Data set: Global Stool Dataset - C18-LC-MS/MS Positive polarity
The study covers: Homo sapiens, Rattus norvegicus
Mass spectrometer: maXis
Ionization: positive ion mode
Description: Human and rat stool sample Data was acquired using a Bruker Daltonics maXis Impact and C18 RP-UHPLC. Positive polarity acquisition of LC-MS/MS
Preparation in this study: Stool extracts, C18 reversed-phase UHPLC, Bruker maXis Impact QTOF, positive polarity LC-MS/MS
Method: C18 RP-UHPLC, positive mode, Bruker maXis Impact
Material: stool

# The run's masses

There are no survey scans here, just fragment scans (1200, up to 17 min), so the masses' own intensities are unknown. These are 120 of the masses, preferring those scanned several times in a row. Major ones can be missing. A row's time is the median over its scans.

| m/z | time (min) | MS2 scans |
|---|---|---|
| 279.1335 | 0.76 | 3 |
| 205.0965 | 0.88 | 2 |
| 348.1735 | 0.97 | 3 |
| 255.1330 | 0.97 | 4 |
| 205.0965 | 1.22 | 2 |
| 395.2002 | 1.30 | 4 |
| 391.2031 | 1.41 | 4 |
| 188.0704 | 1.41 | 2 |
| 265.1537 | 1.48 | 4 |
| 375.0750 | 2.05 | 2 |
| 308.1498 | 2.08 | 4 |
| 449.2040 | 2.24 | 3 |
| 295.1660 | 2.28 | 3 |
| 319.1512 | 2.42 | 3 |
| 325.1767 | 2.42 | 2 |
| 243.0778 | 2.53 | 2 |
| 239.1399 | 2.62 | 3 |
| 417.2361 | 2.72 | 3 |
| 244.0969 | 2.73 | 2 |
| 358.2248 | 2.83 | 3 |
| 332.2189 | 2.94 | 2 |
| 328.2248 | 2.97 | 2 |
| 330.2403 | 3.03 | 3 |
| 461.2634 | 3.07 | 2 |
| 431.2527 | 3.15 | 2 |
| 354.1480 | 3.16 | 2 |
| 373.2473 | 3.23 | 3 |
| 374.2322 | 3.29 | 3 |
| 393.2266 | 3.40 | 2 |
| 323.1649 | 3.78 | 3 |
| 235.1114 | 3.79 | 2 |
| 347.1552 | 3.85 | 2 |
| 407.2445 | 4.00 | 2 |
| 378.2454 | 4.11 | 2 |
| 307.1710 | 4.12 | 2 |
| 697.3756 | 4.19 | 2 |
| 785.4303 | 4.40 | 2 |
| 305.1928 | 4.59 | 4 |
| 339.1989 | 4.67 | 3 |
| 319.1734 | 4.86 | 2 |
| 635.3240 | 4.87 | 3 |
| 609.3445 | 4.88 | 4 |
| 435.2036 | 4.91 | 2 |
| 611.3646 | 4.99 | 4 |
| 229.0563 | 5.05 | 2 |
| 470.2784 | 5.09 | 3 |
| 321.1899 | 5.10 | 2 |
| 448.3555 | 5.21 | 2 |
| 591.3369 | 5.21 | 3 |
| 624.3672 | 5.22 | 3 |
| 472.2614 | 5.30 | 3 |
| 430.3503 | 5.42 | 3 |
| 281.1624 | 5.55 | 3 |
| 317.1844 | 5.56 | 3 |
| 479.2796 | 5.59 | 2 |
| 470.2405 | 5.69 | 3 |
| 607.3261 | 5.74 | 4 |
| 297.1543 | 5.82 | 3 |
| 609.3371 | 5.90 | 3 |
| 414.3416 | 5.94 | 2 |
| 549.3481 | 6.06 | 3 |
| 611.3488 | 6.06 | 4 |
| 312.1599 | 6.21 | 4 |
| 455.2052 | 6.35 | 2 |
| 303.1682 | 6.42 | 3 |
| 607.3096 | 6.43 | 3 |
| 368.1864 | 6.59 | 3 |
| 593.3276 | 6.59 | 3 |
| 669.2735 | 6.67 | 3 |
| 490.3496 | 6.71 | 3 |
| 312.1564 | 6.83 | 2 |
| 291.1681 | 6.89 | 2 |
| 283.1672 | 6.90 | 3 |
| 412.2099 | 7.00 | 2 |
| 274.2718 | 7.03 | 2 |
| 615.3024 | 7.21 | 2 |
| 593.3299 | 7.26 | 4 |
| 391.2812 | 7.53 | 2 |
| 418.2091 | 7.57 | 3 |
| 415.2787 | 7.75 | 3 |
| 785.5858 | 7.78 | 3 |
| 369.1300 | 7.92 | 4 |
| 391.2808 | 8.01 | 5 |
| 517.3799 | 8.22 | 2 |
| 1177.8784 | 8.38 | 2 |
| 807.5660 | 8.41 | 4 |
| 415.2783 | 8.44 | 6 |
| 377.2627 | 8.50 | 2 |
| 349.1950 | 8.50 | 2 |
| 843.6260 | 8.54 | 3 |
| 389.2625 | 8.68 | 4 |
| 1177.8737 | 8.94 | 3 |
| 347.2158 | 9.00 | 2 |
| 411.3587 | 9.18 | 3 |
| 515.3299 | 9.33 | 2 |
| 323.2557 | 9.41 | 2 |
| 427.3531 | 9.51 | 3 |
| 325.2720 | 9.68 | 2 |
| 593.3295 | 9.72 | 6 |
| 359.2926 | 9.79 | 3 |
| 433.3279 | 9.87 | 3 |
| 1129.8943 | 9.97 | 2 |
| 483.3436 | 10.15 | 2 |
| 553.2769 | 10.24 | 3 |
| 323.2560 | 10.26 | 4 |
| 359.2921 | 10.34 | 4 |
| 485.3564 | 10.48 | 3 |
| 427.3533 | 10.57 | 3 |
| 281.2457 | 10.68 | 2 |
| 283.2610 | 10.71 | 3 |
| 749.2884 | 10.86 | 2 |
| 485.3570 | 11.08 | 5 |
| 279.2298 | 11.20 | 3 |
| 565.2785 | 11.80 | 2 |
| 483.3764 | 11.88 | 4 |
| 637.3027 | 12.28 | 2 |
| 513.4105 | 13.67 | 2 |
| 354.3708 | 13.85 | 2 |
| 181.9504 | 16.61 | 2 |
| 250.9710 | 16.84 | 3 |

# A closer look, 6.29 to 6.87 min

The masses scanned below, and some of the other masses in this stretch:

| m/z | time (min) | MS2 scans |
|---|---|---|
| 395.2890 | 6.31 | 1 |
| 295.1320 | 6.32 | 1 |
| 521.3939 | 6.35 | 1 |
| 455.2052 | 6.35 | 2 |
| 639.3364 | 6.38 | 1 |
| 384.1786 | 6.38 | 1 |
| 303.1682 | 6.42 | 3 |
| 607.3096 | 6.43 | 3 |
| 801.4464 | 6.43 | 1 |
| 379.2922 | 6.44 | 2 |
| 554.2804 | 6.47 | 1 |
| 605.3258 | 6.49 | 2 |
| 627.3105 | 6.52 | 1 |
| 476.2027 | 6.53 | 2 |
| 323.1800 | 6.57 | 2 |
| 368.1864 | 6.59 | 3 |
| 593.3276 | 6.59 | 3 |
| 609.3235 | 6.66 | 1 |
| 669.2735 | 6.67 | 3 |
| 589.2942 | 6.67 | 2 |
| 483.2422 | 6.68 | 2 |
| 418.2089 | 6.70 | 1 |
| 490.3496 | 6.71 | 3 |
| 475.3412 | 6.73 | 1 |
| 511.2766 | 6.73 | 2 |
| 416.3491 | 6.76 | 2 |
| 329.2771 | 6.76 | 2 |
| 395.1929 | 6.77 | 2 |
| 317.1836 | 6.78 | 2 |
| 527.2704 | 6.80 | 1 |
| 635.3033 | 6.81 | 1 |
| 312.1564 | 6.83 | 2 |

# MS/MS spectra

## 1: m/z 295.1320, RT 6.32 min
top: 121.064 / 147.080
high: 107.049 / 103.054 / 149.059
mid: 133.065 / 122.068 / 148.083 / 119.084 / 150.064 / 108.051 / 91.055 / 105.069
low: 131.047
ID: Likely formula C19H18O3 ([M+H]+, ion C19H19O3+). Estimated probability 0.71.
Peak formulas, by exact mass: m/z 103.054 C8H7+; m/z 105.069 C8H9+; m/z 107.049 C7H7O+; m/z 119.084 C9H11+; m/z 121.064 C8H9O+; m/z 147.080 C10H11O+; m/z 149.059 C9H9O2+

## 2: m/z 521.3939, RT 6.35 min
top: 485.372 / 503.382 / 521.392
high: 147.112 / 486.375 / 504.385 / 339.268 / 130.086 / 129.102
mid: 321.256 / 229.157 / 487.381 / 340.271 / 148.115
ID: [M+H]+, C30H52N2O5, CC(CCC(=O)NC(CCCCN)C(=O)O)C1CCC2C3CCC4CC(O)CCC4(C)C3CC(O)C12C, Lys-DCA [level 2] Could also be Lys-CDCA (CC(CCC(=O)NC(CCCCN)C(=O)O)C1CCC2C3C(O)CC4CC(O)CCC4(C)C3CCC12C).
Peak formulas, by exact mass: m/z 129.102 C6H13N2O+; m/z 147.112 C6H15N2O2+; m/z 229.157 C16H21O+; m/z 485.372 C30H49N2O3+ (loss of 2 H2O); m/z 503.382 C30H51N2O4+ (loss of H2O); m/z 521.392 precursor

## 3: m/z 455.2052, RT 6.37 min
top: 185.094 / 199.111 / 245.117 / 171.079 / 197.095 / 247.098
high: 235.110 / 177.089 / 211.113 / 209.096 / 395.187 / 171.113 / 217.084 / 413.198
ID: The ion is C26H31O7+. Estimated probability 0.98.
Peak formulas, by exact mass: m/z 171.079 C12H11O+; m/z 177.089 C11H13O2+; m/z 185.094 C13H13O+; m/z 197.095 C14H13O+; m/z 199.111 C14H15O+; m/z 217.084 C13H13O3+; m/z 235.110 C17H15O+

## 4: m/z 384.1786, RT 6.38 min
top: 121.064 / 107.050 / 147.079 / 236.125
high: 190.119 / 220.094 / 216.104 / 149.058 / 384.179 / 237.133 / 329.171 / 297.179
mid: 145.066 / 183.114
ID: Best ion formula, uncertain: C22H26NO5+. Estimated probability 0.87.
Peak formulas, by exact mass: m/z 121.064 C8H9O+; m/z 147.079 C10H11O+; m/z 149.058 C9H9O2+; m/z 220.094 C12H14NO3+; m/z 236.125 C13H18NO3+; m/z 237.133 C13H19NO3+•; m/z 329.171 C20H25O4+ (loss of C2HNO); m/z 384.179 precursor

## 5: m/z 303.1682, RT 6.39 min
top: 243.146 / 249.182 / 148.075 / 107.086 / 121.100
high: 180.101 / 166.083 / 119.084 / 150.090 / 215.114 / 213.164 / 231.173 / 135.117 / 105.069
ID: [M+H]+ of C17H22N2O3; a weak lead is CCC1=C(C)C(=O)NC1=Cc1[nH]c(C)c(CCC(=O)O)c1C or something close to it. This scan alone may not settle the call. Estimated probability 0.51.
Structure candidates for C17H22N2O3 [M+H]+, most likely first: CCC1=C(C)C(=O)NC1=Cc1[nH]c(C)c(CCC(=O)O)c1C (18%); CCC1=C(CC)C(=Cc2[nH]cc(CCC(=O)O)c2C)NC1=O (4%); CCC1=C(C)C(=O)NC1=Cc1cc(C)c(CCCC(=O)O)[nH]1 (3%); something else (75%)
Peak formulas, by exact mass: m/z 105.069 C8H9+; m/z 107.086 C8H11+; m/z 119.084 C9H11+; m/z 121.100 C9H13+; m/z 135.117 C10H15+; m/z 148.075 C9H10NO+; m/z 150.090 C9H12NO+; m/z 180.101 C10H14NO2+; m/z 231.173 C16H23O+ (loss of CN2O2); m/z 243.146 C15H19N2O+ (loss of C2H4O2)

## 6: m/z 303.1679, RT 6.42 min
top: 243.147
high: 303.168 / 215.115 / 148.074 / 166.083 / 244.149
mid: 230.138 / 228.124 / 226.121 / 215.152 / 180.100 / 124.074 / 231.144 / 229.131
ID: The ion is C17H23N2O3+. Estimated probability 1.00.
Peak formulas, by exact mass: m/z 124.074 C7H10NO+; m/z 148.074 C9H10NO+; m/z 180.100 C10H14NO2+; m/z 215.115 C13H15N2O+ (loss of C4H8O2); m/z 215.152 C14H19N2+ (loss of C3H4O3); m/z 226.121 C15H16NO+ (loss of C2H7NO2); m/z 229.131 C14H17N2O+ (loss of C3H6O2); m/z 243.147 C15H19N2O+ (loss of C2H4O2); m/z 303.168 precursor

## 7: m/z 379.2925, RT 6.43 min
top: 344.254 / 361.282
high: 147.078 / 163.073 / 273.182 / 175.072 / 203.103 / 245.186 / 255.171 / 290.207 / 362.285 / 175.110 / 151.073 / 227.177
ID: Best ion formula, uncertain: C22H39N2O3+. This scan alone may not settle the call.

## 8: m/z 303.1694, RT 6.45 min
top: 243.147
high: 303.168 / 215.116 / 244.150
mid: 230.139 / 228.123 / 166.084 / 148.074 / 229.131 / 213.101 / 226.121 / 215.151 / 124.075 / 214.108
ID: [M+H]+ of C17H22N2O3; a weak lead is CCC1=C(C)C(=O)NC1=Cc1[nH]c(C)c(CCC(=O)O)c1C or something close to it. Estimated probability 0.52. Likely class: Tetrapyrroles and derivatives.
Structure candidates for C17H22N2O3 [M+H]+, most likely first: CCC1=C(C)C(=O)NC1=Cc1[nH]c(C)c(CCC(=O)O)c1C (10%); CCC1=C(CC)C(=Cc2[nH]cc(CCC(=O)O)c2C)NC1=O (4%); CCC1=C(C)C(=O)NC1=Cc1cc(C)c(CCCC(=O)O)[nH]1 (3%); something else (83%)
Peak formulas, by exact mass: m/z 124.075 C7H10NO+; m/z 148.074 C9H10NO+; m/z 166.084 C9H12NO2+; m/z 213.101 C13H13N2O+ (loss of C4H10O2); m/z 215.116 C13H15N2O+ (loss of C4H8O2); m/z 215.151 C14H19N2+ (loss of C3H4O3); m/z 226.121 C15H16NO+ (loss of C2H7NO2); m/z 228.123 C14H16N2O+•; m/z 229.131 C14H17N2O+ (loss of C3H6O2); m/z 230.139 C14H18N2O+•; m/z 243.147 C15H19N2O+ (loss of C2H4O2); m/z 303.168 precursor

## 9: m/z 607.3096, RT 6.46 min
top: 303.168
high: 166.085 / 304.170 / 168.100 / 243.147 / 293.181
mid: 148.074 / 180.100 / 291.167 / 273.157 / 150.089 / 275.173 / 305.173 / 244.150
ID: Best ion formula, uncertain: C33H43N4O7+. Estimated probability 0.83. Likely class: Tetrapyrroles and derivatives.
Peak formulas, by exact mass: m/z 148.074 C9H10NO+; m/z 150.089 C9H12NO+; m/z 166.085 C9H12NO2+; m/z 180.100 C10H14NO2+; m/z 243.147 C15H19N2O+; m/z 273.157 C16H21N2O2+; m/z 275.173 C16H23N2O2+; m/z 291.167 C16H23N2O3+; m/z 303.168 C17H23N2O3+

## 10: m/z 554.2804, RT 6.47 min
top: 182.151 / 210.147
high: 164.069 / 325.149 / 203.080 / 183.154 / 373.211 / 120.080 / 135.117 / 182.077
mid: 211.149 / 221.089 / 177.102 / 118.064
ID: Best ion formula, uncertain: C30H40N3O7+. Estimated probability 0.70.
Peak formulas, by exact mass: m/z 118.064 C8H8N+; m/z 120.080 C8H10N+; m/z 135.117 C10H15+; m/z 164.069 C9H10NO2+; m/z 203.080 C11H11N2O2+; m/z 210.147 C12H20NO2+; m/z 221.089 C11H13N2O3+; m/z 325.149 C16H23NO6+•; m/z 373.211 C21H29N2O4+

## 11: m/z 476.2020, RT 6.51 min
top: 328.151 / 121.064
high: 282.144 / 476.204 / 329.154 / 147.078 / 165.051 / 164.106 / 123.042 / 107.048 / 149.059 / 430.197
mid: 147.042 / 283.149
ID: The ion is C28H30NO6+. Estimated probability 0.93.
Peak formulas, by exact mass: m/z 107.048 C7H7O+; m/z 121.064 C8H9O+; m/z 123.042 C7H7O2+; m/z 147.042 C9H7O2+; m/z 149.059 C9H9O2+; m/z 164.106 C10H14NO+; m/z 282.144 C15H22O5+•; m/z 328.151 C19H22NO4+; m/z 430.197 C27H28NO4+ (loss of CH2O2); m/z 476.204 precursor

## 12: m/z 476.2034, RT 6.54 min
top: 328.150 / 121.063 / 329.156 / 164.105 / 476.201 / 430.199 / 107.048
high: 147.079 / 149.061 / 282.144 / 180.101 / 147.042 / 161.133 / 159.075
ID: Best ion formula, uncertain: C28H30NO6+. Estimated probability 0.80.
Peak formulas, by exact mass: m/z 107.048 C7H7O+; m/z 121.063 C8H9O+; m/z 147.079 C10H11O+; m/z 164.105 C10H14NO+; m/z 180.101 C10H14NO2+; m/z 282.144 C15H22O5+•; m/z 328.150 C19H22NO4+; m/z 430.199 C27H28NO4+ (loss of CH2O2); m/z 476.201 precursor

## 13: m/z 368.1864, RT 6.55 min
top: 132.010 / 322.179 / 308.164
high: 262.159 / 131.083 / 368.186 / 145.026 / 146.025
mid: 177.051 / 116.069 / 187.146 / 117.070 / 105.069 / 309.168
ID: Likely formula C19H29NO4S ([M+H]+, ion C19H30NO4S+). Estimated probability 0.88.
Peak formulas, by exact mass: m/z 105.069 C8H9+; m/z 116.069 C5H10NO2+; m/z 132.010 C4H6NO2S+; m/z 187.146 C14H19+; m/z 262.159 C16H24NS+; m/z 308.164 C17H26NO2S+ (loss of C2H4O2); m/z 322.179 C18H28NO2S+ (loss of CH2O2); m/z 368.186 precursor

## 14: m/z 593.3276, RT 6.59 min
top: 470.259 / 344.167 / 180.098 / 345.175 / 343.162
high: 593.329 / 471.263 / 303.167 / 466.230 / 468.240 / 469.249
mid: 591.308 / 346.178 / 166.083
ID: Likely formula C33H44N4O6 ([M+H]+, ion C33H45N4O6+). This scan alone may not settle the call. Estimated probability 0.80.
Structure candidates for C33H44N4O6 [M+H]+, most likely first: CCC1=C(C)C(=O)NC1CC1=NC(=Cc2[nH]c(CC3NC(=O)C(CC)C3C)c(C)c2CCC(=O)O)C(CCC(=O)O)=C1C (in silico) (10%); CCC=C(C)C(Cc1[nH]c(C=C2N=C(CC3NC(=O)C(C)=C3CC)C(C)=C2CCC(=O)O)c(CCC(=O)O)c1C)NC=O (3%); something else (87%)
Peak formulas, by exact mass: m/z 303.167 C17H23N2O3+; m/z 343.162 C19H23N2O4+; m/z 344.167 C14H24N4O6+•; m/z 345.175 C14H25N4O6+; m/z 466.230 C26H32N3O5+; m/z 468.240 C30H32N2O3+•; m/z 470.259 C26H36N3O5+; m/z 593.329 precursor

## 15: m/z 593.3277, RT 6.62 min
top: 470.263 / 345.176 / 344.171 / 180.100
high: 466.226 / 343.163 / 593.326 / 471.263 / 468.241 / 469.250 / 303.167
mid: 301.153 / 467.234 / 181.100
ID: Likely formula C33H44N4O6 ([M+H]+, ion C33H45N4O6+). Estimated probability 0.81. Likely class: Tetrapyrroles and derivatives. This scan alone may not settle the call.
Structure candidates for C33H44N4O6 [M+H]+, most likely first: CCC1=C(C)C(=O)NC1CC1=NC(=Cc2[nH]c(CC3NC(=O)C(CC)C3C)c(C)c2CCC(=O)O)C(CCC(=O)O)=C1C (in silico) (10%); CCC=C(C)C(Cc1[nH]c(C=C2N=C(CC3NC(=O)C(C)=C3CC)C(C)=C2CCC(=O)O)c(CCC(=O)O)c1C)NC=O (3%); something else (87%)
Peak formulas, by exact mass: m/z 180.100 C10H14NO2+; m/z 301.153 C17H21N2O3+; m/z 303.167 C17H23N2O3+; m/z 343.163 C19H23N2O4+; m/z 344.171 C19H24N2O4+•; m/z 345.176 C14H25N4O6+; m/z 471.263 C30H35N2O3+; m/z 593.326 precursor

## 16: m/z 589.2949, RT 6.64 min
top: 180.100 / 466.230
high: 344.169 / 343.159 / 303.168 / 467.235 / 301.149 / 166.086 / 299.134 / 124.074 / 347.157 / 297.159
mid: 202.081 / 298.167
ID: Likely formula C33H40N4O6 ([M+H]+, ion C33H41N4O6+). This scan alone may not settle the call. Estimated probability 0.73.
Structure candidates for C33H40N4O6 [M+H]+, most likely first: C=CC1=C(C)C(CC2=NC(=Cc3[nH]c(CC4NC(=O)C(C)=C4CC)c(C)c3CCC(=O)O)C(CCC(=O)O)=C2C)NC1=O (29%); C=CC1=C(C)C(=O)NC1CC1=NC(=Cc2[nH]c(CC3NC(=O)C(CC)=C3C)c(C)c2CCC(=O)O)C(CCC(=O)O)=C1C (4%); something else (67%)
Peak formulas, by exact mass: m/z 124.074 C5H8N4+•; m/z 166.086 C9H12NO2+; m/z 180.100 C10H14NO2+; m/z 202.081 C7H12N3O4+; m/z 297.159 C18H21N2O2+; m/z 298.167 C23H22+•; m/z 299.134 C12H19N4O5+; m/z 301.149 C12H21N4O5+; m/z 303.168 C17H23N2O3+; m/z 343.159 C14H23N4O6+; m/z 344.169 C19H24N2O4+•; m/z 347.157 C18H23N2O5+; m/z 466.230 C26H32N3O5+

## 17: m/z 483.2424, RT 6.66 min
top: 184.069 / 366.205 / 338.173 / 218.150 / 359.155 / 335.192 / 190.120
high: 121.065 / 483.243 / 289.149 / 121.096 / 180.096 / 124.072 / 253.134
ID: Low-mass fragments fit 121.096 C4H13N2O2+.

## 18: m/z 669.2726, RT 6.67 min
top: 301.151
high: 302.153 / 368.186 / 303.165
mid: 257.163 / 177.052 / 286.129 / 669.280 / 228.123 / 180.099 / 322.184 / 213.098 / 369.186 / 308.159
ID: Formula C36H39F3N2O7 ([M+H]+), rings plus double bonds: 17. No structure assigned.
Peak formulas, by exact mass: m/z 177.052 C8H8F3O+; m/z 180.099 C10H14NO2+; m/z 228.123 C8H19FNO5+; m/z 308.159 C18H21F3N+; m/z 322.184 C14H28NO7+; m/z 669.280 precursor

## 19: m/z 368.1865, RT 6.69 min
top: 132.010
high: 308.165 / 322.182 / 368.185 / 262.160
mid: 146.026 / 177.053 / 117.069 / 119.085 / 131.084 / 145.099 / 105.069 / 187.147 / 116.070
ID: Likely formula C19H29NO4S ([M+H]+, ion C19H30NO4S+). Estimated probability 0.89.
Peak formulas, by exact mass: m/z 105.069 C8H9+; m/z 116.070 C5H10NO2+; m/z 117.069 C9H9+; m/z 119.085 C9H11+; m/z 131.084 C10H11+; m/z 132.010 C4H6NO2S+; m/z 145.099 C11H13+; m/z 146.026 C5H8NO2S+; m/z 177.053 C10H9O3+; m/z 187.147 C14H19+; m/z 262.160 C16H24NS+; m/z 308.165 C17H26NO2S+ (loss of C2H4O2); m/z 322.182 C18H28NO2S+ (loss of CH2O2); m/z 368.185 precursor

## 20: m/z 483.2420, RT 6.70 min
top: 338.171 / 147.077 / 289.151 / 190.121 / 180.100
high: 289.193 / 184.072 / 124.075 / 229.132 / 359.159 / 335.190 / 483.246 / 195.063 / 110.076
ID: Low-mass fragments fit 124.075 C7H10NO+.

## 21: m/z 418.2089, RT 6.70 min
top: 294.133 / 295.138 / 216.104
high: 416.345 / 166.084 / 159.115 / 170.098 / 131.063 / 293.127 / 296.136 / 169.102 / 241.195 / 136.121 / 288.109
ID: Low-mass fragments fit 159.115 C12H15+.

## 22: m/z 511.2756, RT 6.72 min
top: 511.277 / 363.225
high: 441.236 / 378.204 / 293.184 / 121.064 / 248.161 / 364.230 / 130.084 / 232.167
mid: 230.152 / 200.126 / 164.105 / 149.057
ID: Unknown.

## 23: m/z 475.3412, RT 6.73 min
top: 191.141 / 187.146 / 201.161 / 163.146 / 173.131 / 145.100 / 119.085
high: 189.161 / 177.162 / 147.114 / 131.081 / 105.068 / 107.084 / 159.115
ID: Best ion formula, uncertain: C29H47O5+. This scan alone may not settle the call.

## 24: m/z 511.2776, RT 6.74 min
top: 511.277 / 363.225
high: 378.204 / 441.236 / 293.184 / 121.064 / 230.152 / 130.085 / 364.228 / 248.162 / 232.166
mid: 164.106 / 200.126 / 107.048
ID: Ranked ion formulas (unconfirmed): C26H43N2O6S+, score 0.18. Low-mass fragments fit 121.064 C8H9O+.

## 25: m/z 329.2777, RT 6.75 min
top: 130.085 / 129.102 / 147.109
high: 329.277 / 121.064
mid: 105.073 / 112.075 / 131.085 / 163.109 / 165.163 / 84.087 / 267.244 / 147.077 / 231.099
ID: [M+H]+ of C18H36N2O3; a weak lead is Lys-C12:0, CCCCCCCCCCCC(=O)NC(CCCCN)C(=O)O or something close to it. Estimated probability 0.59.
Structure candidates for C18H36N2O3 [M+H]+, most likely first: Lys-C12:0, CCCCCCCCCCCC(=O)NC(CCCCN)C(=O)O (21%); Lauroyl Lysine, CCCCCCCCCCCC(=O)NCCCCC(N)C(=O)O (16%); something else (63%)
Peak formulas, by exact mass: m/z 112.075 C6H10NO+; m/z 121.064 C8H9O+; m/z 129.102 C6H13N2O+; m/z 130.085 C6H12NO2+; m/z 131.085 C10H11+; m/z 165.163 C12H21+; m/z 329.277 precursor

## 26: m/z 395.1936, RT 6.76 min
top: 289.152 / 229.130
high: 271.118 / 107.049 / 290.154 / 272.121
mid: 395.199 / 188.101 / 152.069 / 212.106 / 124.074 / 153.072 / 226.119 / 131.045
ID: Likely formula C23H26N2O4 ([M+H]+, ion C23H27N2O4+). Estimated probability 0.85.
Peak formulas, by exact mass: m/z 107.049 C7H7O+; m/z 124.074 C7H10NO+; m/z 152.069 C8H10NO2+; m/z 212.106 C14H14NO+; m/z 271.118 C16H17NO3+•; m/z 289.152 C16H21N2O3+

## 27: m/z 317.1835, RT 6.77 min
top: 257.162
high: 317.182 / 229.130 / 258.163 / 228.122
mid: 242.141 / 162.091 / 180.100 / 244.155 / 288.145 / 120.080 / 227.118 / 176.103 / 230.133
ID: Likely formula C18H24N2O3 ([M+H]+, ion C18H25N2O3+). Estimated probability 0.95.
Peak formulas, by exact mass: m/z 120.080 C8H10N+; m/z 162.091 C10H12NO+; m/z 180.100 C10H14NO2+; m/z 244.155 C15H20N2O+•; m/z 257.162 C16H21N2O+ (loss of C2H4O2); m/z 317.182 precursor

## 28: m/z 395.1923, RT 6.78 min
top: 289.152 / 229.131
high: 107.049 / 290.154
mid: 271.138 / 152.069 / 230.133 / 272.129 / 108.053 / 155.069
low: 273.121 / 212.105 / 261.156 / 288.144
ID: Likely formula C23H26N2O4 ([M+H]+, ion C23H27N2O4+). Estimated probability 0.96.
Peak formulas, by exact mass: m/z 107.049 C7H7O+; m/z 152.069 C8H10NO2+; m/z 155.069 C8H11O3+; m/z 229.131 C14H17N2O+; m/z 289.152 C16H21N2O3+

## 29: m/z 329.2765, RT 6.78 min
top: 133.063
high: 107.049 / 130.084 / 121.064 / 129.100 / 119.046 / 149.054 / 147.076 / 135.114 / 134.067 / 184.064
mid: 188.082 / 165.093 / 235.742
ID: Best ion formula, uncertain: C18H37N2O3+. This scan alone may not settle the call. Much of the strong signal is not assigned to this ion.

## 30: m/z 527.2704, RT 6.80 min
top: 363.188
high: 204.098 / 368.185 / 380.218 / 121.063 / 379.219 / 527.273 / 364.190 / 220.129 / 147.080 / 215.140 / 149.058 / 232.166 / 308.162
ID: Not annotated.

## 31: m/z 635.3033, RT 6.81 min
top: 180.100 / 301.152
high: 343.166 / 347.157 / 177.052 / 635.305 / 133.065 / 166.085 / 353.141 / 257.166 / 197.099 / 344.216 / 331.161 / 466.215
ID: Best ion formula, uncertain: C34H43N4O8+. This scan alone may not settle the call. Estimated probability 0.68.
Peak formulas, by exact mass: m/z 166.085 C9H12NO2+; m/z 177.052 C10H9O3+; m/z 180.100 C10H14NO2+; m/z 301.152 C17H21N2O3+; m/z 331.161 C18H23N2O4+; m/z 343.166 C24H23O2+; m/z 344.216 C16H30N3O5+; m/z 347.157 C18H23N2O5+; m/z 353.141 C15H21N4O6+; m/z 466.215 C22H32N3O8+; m/z 635.305 precursor

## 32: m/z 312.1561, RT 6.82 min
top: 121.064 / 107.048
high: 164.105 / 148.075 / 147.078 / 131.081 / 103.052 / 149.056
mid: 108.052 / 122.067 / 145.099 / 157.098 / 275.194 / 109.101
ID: Likely formula C19H21NO3 ([M+H]+, ion C19H22NO3+). Estimated probability 0.86.
Peak formulas, by exact mass: m/z 107.048 C7H7O+; m/z 109.101 C8H13+; m/z 121.064 C8H9O+; m/z 148.075 C9H10NO+; m/z 164.105 C10H14NO+

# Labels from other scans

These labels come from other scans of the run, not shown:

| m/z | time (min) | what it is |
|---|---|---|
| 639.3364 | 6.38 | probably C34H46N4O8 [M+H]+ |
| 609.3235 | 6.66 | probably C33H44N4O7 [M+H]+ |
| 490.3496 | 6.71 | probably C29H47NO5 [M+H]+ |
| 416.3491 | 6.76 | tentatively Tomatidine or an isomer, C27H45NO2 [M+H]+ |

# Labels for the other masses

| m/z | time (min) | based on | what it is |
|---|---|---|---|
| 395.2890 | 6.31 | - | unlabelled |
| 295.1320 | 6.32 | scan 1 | probably C19H18O3 [M+H]+ |
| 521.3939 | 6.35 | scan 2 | putatively Lys-DCA or an isomer, C30H52N2O5 [M+H]+ |
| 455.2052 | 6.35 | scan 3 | C26H31O7+ |
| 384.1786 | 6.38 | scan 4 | tentatively C22H26NO5+ |
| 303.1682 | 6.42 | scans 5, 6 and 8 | tentatively CCC1=C(C)C(=O)NC1=Cc1[nH]c(C)c(CCC(=O)O)c1C or an isomer, C17H22N2O3 [M+H]+ |
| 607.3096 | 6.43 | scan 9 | tentatively C33H43N4O7+ |
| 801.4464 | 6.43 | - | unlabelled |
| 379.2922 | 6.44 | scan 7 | tentatively C22H39N2O3+ |
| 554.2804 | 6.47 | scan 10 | tentatively C30H40N3O7+ |
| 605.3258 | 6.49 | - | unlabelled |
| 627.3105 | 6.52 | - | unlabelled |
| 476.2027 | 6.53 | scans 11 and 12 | C28H30NO6+ |
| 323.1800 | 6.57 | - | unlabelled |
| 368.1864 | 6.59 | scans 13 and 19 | probably C19H29NO4S [M+H]+ |
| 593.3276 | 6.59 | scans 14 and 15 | probably C33H44N4O6 [M+H]+ |
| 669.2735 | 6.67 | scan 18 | probably C36H39F3N2O7 [M+H]+ |
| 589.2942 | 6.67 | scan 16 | probably C33H40N4O6 [M+H]+ |
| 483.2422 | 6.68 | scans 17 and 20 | unlabelled |
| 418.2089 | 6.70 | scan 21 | unlabelled |
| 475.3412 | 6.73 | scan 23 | tentatively C29H47O5+ |
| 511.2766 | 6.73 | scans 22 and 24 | unlabelled |
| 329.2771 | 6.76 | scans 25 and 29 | tentatively Lys-C12:0 or an isomer, C18H36N2O3 [M+H]+ |
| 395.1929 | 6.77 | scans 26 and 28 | probably C23H26N2O4 [M+H]+ |
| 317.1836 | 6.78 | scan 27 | probably C18H24N2O3 [M+H]+ |
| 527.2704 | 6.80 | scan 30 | unlabelled |
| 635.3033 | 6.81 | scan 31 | tentatively C34H43N4O8+ |
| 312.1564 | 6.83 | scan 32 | probably C19H21NO3 [M+H]+ |